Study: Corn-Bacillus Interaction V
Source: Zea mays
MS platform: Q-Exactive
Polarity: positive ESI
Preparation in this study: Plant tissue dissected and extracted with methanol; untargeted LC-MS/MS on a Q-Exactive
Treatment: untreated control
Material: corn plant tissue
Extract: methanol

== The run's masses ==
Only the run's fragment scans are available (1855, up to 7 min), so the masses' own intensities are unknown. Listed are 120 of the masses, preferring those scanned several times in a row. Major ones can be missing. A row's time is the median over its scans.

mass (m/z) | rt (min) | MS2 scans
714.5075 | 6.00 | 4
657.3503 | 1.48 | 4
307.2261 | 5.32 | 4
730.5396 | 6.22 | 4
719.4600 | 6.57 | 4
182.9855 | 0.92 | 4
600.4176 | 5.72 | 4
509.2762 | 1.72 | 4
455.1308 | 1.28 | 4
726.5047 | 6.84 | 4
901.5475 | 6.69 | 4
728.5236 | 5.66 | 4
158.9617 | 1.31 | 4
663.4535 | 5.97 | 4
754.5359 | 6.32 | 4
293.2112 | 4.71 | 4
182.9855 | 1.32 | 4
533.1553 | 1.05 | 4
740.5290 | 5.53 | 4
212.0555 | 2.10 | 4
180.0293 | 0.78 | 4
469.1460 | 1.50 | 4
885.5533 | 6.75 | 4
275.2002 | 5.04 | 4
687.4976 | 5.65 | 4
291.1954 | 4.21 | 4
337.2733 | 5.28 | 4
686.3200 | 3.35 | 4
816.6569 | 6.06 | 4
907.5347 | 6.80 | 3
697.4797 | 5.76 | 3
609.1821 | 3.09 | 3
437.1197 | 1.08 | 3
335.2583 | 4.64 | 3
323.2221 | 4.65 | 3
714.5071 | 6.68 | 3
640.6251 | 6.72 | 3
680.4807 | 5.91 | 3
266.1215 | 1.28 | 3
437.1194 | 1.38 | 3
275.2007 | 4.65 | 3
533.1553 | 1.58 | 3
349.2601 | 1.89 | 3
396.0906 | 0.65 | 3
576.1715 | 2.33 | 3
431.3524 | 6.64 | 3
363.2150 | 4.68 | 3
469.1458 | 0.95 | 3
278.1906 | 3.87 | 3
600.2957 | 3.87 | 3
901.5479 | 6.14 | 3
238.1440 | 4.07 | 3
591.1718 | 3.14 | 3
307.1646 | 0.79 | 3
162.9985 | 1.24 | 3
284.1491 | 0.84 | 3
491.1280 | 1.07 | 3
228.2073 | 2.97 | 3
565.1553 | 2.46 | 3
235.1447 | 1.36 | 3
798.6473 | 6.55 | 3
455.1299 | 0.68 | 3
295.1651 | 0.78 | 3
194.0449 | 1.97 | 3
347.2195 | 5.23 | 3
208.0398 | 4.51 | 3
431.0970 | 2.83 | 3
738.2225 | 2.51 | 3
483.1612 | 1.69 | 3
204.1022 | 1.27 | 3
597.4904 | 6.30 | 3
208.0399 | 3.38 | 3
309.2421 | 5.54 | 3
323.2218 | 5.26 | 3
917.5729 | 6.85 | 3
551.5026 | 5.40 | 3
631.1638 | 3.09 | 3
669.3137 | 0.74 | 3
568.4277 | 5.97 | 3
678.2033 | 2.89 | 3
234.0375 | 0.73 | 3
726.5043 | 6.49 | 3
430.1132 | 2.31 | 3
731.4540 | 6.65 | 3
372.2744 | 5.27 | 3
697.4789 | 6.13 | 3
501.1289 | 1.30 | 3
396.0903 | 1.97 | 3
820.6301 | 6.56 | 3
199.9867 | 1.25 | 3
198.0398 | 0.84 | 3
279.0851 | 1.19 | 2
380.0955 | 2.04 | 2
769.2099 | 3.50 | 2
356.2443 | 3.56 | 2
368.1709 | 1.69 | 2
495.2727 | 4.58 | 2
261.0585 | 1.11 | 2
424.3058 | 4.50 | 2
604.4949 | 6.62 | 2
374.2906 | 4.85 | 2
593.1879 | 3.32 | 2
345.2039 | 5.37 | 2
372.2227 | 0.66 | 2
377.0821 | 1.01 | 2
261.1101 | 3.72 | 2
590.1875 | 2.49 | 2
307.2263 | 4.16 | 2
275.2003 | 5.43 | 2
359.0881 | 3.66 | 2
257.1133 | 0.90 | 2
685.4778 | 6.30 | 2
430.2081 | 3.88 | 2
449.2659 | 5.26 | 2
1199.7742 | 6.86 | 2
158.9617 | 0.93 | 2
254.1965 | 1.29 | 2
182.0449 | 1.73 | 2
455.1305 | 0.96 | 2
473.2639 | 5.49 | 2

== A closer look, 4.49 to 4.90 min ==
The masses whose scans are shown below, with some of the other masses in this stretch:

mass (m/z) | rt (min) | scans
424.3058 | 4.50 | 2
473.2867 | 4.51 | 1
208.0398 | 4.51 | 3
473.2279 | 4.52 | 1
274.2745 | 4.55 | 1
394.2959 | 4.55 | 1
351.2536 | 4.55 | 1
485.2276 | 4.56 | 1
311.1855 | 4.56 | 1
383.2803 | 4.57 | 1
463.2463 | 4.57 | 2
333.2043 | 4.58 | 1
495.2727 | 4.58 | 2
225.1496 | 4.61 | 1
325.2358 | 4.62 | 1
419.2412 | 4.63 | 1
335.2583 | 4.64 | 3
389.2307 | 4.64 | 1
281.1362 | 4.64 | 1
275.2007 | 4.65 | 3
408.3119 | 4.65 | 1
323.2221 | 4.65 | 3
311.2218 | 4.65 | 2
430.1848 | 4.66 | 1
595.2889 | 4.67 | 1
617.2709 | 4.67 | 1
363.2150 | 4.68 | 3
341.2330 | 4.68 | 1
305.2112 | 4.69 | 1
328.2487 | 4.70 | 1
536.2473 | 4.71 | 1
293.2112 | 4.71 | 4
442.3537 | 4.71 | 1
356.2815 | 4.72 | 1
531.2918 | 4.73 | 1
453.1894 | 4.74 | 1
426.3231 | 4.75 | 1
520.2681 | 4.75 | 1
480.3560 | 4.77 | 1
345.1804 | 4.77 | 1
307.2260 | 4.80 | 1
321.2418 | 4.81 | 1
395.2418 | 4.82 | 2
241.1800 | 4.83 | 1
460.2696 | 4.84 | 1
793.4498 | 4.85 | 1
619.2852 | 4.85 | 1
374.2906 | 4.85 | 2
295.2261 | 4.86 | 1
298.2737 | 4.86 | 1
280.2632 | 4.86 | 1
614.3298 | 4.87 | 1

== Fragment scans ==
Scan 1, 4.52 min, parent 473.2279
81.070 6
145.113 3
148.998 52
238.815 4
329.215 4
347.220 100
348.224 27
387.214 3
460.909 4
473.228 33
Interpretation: Tentative composition C21H39NaO8P+. (p = 0.51).
Ranked candidates for C21H39O8P [M+Na]+:
  10% CCC=CCCCCCCCC(=O)OC(COC(=O)CCC)COP(=O)(O)OCC
  90% none of these
Peak assignments:
  m/z 473.228 C21H39NaO8P+ (precursor)
  m/z 347.220 C19H32NaO4+
  m/z 148.998 C2H7NaO4P+
  m/z 81.070 C6H9+

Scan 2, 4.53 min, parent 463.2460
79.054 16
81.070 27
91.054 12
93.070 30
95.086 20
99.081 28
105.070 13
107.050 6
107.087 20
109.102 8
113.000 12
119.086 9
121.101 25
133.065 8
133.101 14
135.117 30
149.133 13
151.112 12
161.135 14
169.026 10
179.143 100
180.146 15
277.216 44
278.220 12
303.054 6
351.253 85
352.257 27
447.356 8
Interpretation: By mass alone: 151.112 C10H15O+, 149.133 C11H17+, 135.117 C10H15+, 133.101 C10H13+, 121.101 C9H13+, 119.086 C9H11+, 109.102 C8H13+, 105.070 C8H9+, 99.081 C6H11O+, 95.086 C7H11+, 93.070 C7H9+, 91.054 C7H7+, 81.070 C6H9+, 79.054 C6H7+. No formula scored well. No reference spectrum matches.

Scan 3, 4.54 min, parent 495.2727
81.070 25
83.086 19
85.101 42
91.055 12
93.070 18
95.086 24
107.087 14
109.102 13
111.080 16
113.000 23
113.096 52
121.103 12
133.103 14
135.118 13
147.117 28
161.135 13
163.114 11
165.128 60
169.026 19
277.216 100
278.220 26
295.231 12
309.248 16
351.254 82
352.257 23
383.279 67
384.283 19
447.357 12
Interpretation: By mass alone: 165.128 C11H17O+, 147.117 C11H15+, 113.096 C7H13O+, 111.080 C7H11O+, 95.086 C7H11+, 93.070 C7H9+, 85.101 C6H13+, 83.086 C6H11+, 81.070 C6H9+. No formula scored well. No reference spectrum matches.

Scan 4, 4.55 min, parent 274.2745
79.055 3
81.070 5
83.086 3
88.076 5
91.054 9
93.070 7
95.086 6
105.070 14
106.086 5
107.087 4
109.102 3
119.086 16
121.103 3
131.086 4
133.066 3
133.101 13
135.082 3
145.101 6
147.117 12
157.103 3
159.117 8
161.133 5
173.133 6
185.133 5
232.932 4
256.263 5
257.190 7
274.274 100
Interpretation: Composition C16H36NO2+; not identified further.

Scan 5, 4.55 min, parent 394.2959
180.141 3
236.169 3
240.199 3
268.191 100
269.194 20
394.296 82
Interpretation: Tentative composition C23H40NO4+. This scan alone may not settle the call. (p = 0.81).
Peak assignments:
  m/z 394.296 C23H40NO4+ (precursor)
  m/z 268.191 C15H26NO3+

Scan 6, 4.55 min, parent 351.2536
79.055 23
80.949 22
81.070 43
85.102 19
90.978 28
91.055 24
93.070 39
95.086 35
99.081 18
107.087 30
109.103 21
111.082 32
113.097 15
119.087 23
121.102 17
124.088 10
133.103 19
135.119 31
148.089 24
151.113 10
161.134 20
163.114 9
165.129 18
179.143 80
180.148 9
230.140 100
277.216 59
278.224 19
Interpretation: C21H35O4+; most likely C21H34O4 as [M+H]+. No structure assigned. This scan alone may not settle the call. (p = 0.71).
Peak assignments:
  m/z 278.224 C18H30O2+•
  m/z 277.216 C18H29O2+ (loss of C3H6O2)
  m/z 179.143 C12H19O+
  m/z 148.089 C10H12O+•
  m/z 121.102 C9H13+
  m/z 113.097 C7H13O+
  m/z 107.087 C8H11+
  m/z 99.081 C6H11O+
  m/z 95.086 C7H11+
  m/z 93.070 C7H9+
  m/z 91.055 C7H7+
  m/z 85.102 C6H13+
  m/z 81.070 C6H9+
  m/z 79.055 C6H7+

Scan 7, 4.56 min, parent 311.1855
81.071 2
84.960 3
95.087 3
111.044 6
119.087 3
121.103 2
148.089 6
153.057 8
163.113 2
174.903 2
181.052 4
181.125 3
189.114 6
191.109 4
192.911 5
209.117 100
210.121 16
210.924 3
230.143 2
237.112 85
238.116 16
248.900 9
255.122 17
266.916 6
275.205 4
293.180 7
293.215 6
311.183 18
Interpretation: Tentative composition C17H27O5+. This scan alone may not settle the call. (p = 0.81).
Peak assignments:
  m/z 311.183 C17H27O5+ (precursor)
  m/z 255.122 C13H19O5+ (loss of C4H8)
  m/z 237.112 C13H17O4+ (loss of C4H10O)
  m/z 209.117 C12H17O3+
  m/z 111.044 C6H7O2+

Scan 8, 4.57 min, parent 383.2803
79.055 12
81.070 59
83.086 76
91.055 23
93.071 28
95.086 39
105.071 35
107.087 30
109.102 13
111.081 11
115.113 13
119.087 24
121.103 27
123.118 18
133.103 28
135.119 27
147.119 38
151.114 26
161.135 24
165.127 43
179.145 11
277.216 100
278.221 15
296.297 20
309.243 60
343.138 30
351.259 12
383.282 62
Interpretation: By mass alone: 165.127 C11H17O+, 111.081 C7H11O+, 95.086 C7H11+, 83.086 C6H11+, 81.070 C6H9+. Formula candidates: C22H39O5+, score 0.09. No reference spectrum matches.

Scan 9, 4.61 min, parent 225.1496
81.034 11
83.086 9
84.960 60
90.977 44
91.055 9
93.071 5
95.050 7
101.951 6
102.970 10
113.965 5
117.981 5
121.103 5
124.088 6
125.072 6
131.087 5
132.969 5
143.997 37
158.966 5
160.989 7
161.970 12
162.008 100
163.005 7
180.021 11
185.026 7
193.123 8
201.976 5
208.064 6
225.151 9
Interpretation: Tentative composition C13H21O3+. This scan alone may not settle the call. Some main peaks are unassigned, so the spectrum may be mixed.

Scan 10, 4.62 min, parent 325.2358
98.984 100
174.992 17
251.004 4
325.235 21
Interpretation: Tentative composition C19H33O4+. This scan alone may not settle the call. Some main peaks are unassigned, so the spectrum may be mixed.

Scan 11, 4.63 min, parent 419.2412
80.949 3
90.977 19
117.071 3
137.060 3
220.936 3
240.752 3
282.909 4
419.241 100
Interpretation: Tentative composition C22H36NaO6+. Another ion of the same compound would help confirm this.

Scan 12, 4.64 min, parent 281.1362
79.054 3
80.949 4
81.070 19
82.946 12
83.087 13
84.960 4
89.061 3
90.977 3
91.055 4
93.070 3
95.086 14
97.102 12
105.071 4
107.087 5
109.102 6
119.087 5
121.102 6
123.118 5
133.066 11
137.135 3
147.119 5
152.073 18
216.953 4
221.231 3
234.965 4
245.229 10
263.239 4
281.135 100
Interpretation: By mass alone: 109.102 C8H13+, 93.070 C7H9+, 81.070 C6H9+, 79.054 C6H7+. No formula scored well. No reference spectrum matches.

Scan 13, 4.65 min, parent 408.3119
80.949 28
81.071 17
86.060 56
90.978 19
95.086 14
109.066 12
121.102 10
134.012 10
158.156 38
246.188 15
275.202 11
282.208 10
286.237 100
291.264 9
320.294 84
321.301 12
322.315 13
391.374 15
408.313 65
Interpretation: Tentative composition C24H42NO4+. This scan alone may not settle the call. (p = 0.77).
Peak assignments:
  m/z 408.313 C24H42NO4+ (precursor)
  m/z 320.294 C21H38NO+ (loss of C3H4O3)
  m/z 286.237 C16H32NO3+
  m/z 275.202 C18H27O2+
  m/z 121.102 C9H13+
  m/z 95.086 C7H11+
  m/z 86.060 C4H8NO+
  m/z 81.071 C6H9+

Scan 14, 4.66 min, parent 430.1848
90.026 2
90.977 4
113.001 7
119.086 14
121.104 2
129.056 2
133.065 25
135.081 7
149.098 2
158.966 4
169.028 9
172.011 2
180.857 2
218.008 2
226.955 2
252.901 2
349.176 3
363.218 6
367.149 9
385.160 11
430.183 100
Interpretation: Tentative composition C21H29NNaO7+. Another ion of the same compound would help confirm this. (p = 0.65).
Peak assignments:
  m/z 430.183 C21H29NNaO7+ (precursor)
  m/z 135.081 C9H11O+
  m/z 133.065 C9H9O+
  m/z 129.056 C6H9O3+
  m/z 119.086 C9H11+

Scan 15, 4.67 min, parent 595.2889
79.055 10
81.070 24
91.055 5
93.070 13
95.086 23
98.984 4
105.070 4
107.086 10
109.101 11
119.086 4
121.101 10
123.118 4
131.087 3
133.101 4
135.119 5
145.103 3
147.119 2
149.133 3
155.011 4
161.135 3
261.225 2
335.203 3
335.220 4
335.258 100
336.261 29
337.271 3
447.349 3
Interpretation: Probably LPI 18:3, C27H47O12P, as [M+H]+. (p = 0.72).
Peak assignments:
  m/z 335.258 C21H35O3+
  m/z 335.220 C20H31O4+
  m/z 121.101 C9H13+
  m/z 119.086 C9H11+
  m/z 109.101 C8H13+
  m/z 107.086 C8H11+
  m/z 105.070 C8H9+
  m/z 95.086 C7H11+
  m/z 93.070 C7H9+
  m/z 91.055 C7H7+
  m/z 81.070 C6H9+
  m/z 79.055 C6H7+

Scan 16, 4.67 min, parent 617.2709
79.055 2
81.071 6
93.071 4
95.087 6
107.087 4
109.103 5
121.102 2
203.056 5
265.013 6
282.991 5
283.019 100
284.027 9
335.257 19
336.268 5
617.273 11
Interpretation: Comes out with scan 15, and together they fit one molecule, C27H47O12P, as [M+H]+ there and [M+Na]+ here. Tentatively the lipid LPI 18:3 (C27H47O12P, [M+Na]+). (p = 0.65).
Peak assignments:
  m/z 617.273 C27H47NaO12P+ (precursor)
  m/z 283.019 C6H13NaO9P+
  m/z 203.056 C8H11O6+
  m/z 95.087 C7H11+
  m/z 93.071 C7H9+
  m/z 81.071 C6H9+

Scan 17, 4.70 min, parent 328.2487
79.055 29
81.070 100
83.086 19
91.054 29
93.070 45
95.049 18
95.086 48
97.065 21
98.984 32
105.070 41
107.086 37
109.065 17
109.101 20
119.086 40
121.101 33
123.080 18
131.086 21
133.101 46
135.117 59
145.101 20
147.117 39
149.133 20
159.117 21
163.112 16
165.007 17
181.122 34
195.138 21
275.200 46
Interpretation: C18H34NO4+; most likely C18H30O4 as [M+NH4]+. No structure assigned. (p = 0.97).
Peak assignments:
  m/z 275.200 C18H27O2+ (loss of 2 H2O + NH3)
  m/z 195.138 C12H19O2+
  m/z 181.122 C11H17O2+
  m/z 163.112 C11H15O+
  m/z 159.117 C12H15+
  m/z 149.133 C11H17+
  m/z 147.117 C11H15+
  m/z 145.101 C11H13+
  m/z 135.117 C10H15+
  m/z 133.101 C10H13+
  m/z 131.086 C10H11+
  m/z 123.080 C8H11O+
  m/z 121.101 C9H13+
  m/z 119.086 C9H11+
  m/z 109.101 C8H13+
  m/z 109.065 C7H9O+
  m/z 107.086 C8H11+
  m/z 105.070 C8H9+
  m/z 97.065 C6H9O+
  m/z 95.086 C7H11+
  m/z 95.049 C6H7O+
  m/z 93.070 C7H9+
  m/z 91.054 C7H7+
  m/z 83.086 C6H11+
  m/z 81.070 C6H9+
  m/z 79.055 C6H7+

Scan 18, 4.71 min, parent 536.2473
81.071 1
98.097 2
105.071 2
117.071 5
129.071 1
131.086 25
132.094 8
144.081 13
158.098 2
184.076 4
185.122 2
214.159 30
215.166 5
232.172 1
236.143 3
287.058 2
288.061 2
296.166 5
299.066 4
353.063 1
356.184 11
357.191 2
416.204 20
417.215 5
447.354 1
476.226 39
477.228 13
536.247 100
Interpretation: Precursor loses C2H4O2 to 476.226, C6H12O6 to 356.184. By mass alone: 144.081 C10H10N+, 131.086 C10H11+. No formula scored well. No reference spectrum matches.

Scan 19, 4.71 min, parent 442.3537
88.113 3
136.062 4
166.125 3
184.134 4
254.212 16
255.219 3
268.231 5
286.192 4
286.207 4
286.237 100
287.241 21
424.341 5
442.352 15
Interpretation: Tentative composition C25H48NO5+. (p = 0.69).
Peak assignments:
  m/z 442.352 C25H48NO5+ (precursor)
  m/z 424.341 C25H46NO4+ (loss of H2O)
  m/z 286.237 C16H32NO3+
  m/z 254.212 C15H28NO2+
  m/z 184.134 C10H18NO2+

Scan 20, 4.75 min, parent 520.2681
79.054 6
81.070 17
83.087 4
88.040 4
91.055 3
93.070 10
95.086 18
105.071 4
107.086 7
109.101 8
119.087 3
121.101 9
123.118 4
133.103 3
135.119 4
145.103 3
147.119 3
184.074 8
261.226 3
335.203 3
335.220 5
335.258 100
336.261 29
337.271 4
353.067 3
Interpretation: Composition C24H43NO9P+; not identified further. (p = 0.98).
Peak assignments:
  m/z 335.258 C21H35O3+
  m/z 184.074 C5H15NO4P+
  m/z 121.101 C9H13+
  m/z 109.101 C8H13+
  m/z 107.086 C8H11+
  m/z 95.086 C7H11+
  m/z 93.070 C7H9+
  m/z 81.070 C6H9+
  m/z 79.054 C6H7+

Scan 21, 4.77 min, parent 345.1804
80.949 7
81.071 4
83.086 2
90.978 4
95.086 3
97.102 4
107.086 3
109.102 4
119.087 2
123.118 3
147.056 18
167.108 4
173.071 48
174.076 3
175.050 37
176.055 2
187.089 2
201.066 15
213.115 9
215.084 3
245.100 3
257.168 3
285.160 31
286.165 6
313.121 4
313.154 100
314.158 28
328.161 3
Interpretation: Precursor loses CH4O to 313.154, C2H4O2 to 285.160. Formula candidates: C19H25N2O4+, score 0.51. The first would be C19H24N2O4 as [M+H]+. Assuming C19H25N2O4+: peaks explained: 313.154 C18H21N2O3+, 285.160 C17H21N2O2+, 201.066 C11H9N2O2+, 175.050 C9H7N2O2+, 173.071 C10H9N2O+, 147.056 C8H7N2O+, 81.071 C6H9+. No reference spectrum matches.

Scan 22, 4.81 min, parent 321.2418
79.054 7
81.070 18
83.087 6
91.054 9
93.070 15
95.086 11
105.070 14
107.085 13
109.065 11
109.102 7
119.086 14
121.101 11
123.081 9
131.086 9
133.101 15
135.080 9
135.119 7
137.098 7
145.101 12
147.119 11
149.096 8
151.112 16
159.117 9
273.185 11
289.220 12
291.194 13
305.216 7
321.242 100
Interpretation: Composition C20H33O3+; not identified further. (p = 1.00).
Peak assignments:
  m/z 321.242 C20H33O3+ (precursor)
  m/z 291.194 C18H27O3+ (loss of C2H6)
  m/z 273.185 C18H25O2+
  m/z 159.117 C12H15+
  m/z 151.112 C10H15O+
  m/z 149.096 C10H13O+
  m/z 145.101 C11H13+
  m/z 135.080 C9H11O+
  m/z 133.101 C10H13+
  m/z 131.086 C10H11+
  m/z 123.081 C8H11O+
  m/z 121.101 C9H13+
  m/z 119.086 C9H11+
  m/z 109.102 C8H13+
  m/z 109.065 C7H9O+
  m/z 107.085 C8H11+
  m/z 105.070 C8H9+
  m/z 95.086 C7H11+
  m/z 93.070 C7H9+
  m/z 91.054 C7H7+
  m/z 83.087 C6H11+
  m/z 81.070 C6H9+
  m/z 79.054 C6H7+

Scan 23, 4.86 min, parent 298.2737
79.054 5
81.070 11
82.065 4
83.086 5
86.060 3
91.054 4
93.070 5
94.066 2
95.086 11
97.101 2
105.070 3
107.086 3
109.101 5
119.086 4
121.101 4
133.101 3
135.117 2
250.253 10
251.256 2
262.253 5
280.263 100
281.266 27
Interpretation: Tentatively the lipid SPB 18:2;O2 (C18H35NO2, [M+H]+). (p = 0.61).
Peak assignments:
  m/z 280.263 C18H34NO+ (loss of H2O)
  m/z 262.253 C18H32N+ (loss of 2 H2O)
  m/z 250.253 C17H32N+ (loss of CH4O2)
  m/z 121.101 C9H13+
  m/z 109.101 C8H13+
  m/z 95.086 C7H11+
  m/z 93.070 C7H9+
  m/z 83.086 C6H11+
  m/z 82.065 C5H8N+
  m/z 81.070 C6H9+
  m/z 79.054 C6H7+

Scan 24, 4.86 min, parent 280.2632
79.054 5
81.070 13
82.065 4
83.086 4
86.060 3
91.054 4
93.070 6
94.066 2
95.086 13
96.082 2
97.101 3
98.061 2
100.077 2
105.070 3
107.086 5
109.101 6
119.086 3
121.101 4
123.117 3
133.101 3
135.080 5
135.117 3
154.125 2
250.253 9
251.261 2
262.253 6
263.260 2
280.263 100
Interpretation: Comes out with scan 23, and together they fit one molecule, C18H35NO2, as [M+H]+ there and [M+H-H2O]+ here. So this ion is probably C18H34NO+.
Peak assignments:
  m/z 280.263 C18H34NO+ (precursor)
  m/z 262.253 C18H32N+ (loss of H2O)
  m/z 250.253 C17H32N+ (loss of CH2O)
  m/z 135.117 C10H15+
  m/z 135.080 C9H11O+
  m/z 133.101 C10H13+
  m/z 123.117 C9H15+
  m/z 121.101 C9H13+
  m/z 119.086 C9H11+
  m/z 109.101 C8H13+
  m/z 107.086 C8H11+
  m/z 105.070 C8H9+
  m/z 100.077 C5H10NO+
  m/z 97.101 C7H13+
  m/z 96.082 C6H10N+
  m/z 95.086 C7H11+
  m/z 94.066 C6H8N+
  m/z 93.070 C7H9+
  m/z 91.054 C7H7+
  m/z 86.060 C4H8NO+
  m/z 83.086 C6H11+
  m/z 82.065 C5H8N+
  m/z 81.070 C6H9+
  m/z 79.054 C6H7+

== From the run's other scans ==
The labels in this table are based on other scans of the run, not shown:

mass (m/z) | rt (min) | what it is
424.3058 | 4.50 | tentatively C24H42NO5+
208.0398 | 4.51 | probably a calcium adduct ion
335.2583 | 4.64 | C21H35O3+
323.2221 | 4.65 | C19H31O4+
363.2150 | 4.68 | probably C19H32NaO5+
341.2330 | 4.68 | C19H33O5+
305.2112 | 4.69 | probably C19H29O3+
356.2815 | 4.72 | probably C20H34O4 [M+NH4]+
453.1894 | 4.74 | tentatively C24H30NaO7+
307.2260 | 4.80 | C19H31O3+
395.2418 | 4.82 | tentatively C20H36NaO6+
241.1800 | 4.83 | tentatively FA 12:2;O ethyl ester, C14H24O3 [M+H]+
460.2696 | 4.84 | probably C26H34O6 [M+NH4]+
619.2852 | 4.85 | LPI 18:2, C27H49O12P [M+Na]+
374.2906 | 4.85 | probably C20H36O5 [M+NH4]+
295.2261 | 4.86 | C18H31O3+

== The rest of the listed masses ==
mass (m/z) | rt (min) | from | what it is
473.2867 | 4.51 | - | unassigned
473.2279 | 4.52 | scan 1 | tentatively C21H39NaO8P+
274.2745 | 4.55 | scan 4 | probably C16H36NO2+
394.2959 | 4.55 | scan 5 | tentatively C23H40NO4+
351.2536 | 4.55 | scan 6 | probably C21H34O4 [M+H]+
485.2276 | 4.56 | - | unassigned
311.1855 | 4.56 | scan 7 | tentatively C17H27O5+
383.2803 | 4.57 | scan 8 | unassigned
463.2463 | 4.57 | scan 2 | unassigned
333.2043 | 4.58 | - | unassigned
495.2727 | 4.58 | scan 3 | unassigned
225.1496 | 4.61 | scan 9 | tentatively C13H21O3+ (the spectrum may be mixed)
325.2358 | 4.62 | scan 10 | tentatively C19H33O4+ (the spectrum may be mixed)
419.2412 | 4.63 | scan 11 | tentatively C22H36NaO6+
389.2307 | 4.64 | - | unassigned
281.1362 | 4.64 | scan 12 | unassigned
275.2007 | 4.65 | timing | probably [M+H-2H2O]+ of the molecule that gives 328.2487 (C18H30O4)
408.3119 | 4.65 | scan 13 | tentatively C24H42NO4+
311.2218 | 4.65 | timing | probably [M+H]+ of the molecule that gives 328.2487 (C18H30O4)
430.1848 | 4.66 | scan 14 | tentatively C21H29NNaO7+
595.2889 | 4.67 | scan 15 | likely LPI 18:3, C27H47O12P [M+H]+
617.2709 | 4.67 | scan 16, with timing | probably [M+Na]+ of the molecule that gives 595.2889 (likely LPI 18:3)
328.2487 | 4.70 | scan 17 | probably C18H30O4 [M+NH4]+
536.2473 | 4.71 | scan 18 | unassigned
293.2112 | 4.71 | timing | probably [M+H-H2O]+ of the molecule that gives 328.2487 (C18H30O4)
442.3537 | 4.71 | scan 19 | tentatively C25H48NO5+
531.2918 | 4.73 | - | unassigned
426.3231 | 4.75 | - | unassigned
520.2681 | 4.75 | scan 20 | C24H43NO9P+
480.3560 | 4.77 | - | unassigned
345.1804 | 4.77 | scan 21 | unassigned
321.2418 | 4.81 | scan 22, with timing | probably [M+H-2H2O]+ of the molecule that gives 374.2906 (C20H36O5)
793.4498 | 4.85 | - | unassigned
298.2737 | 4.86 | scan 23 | tentatively SPB 18:2;O2, C18H35NO2 [M+H]+
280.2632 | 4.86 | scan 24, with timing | probably [M+H-H2O]+ of the molecule that gives 298.2737 (tentatively SPB 18:2;O2)
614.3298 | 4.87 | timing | probably [M+NH4]+ of the molecule that gives 619.2852 (LPI 18:2)

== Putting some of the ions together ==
- At 4.67 min, 2 masses probably come from one molecule, likely LPI 18:3 (C27H47O12P): 595.2889 [M+H]+ and 617.2709 [M+Na]+.
- At 4.70 min, 4 masses probably come from one molecule, C18H30O4: 328.2487 [M+NH4]+, 311.2218 [M+H]+, 293.2112 [M+H-H2O]+ and 275.2007 [M+H-2H2O]+.
- At 4.85 min, 2 masses probably come from one molecule, LPI 18:2 (C27H49O12P): 619.2852 [M+Na]+ and 614.3298 [M+NH4]+.
- At 4.85 min, 2 masses probably come from one molecule, C20H36O5: 374.2906 [M+NH4]+ and 321.2418 [M+H-2H2O]+.
- At 4.86 min, 2 masses probably come from one molecule, tentatively SPB 18:2;O2 (C18H35NO2): 298.2737 [M+H]+ and 280.2632 [M+H-H2O]+.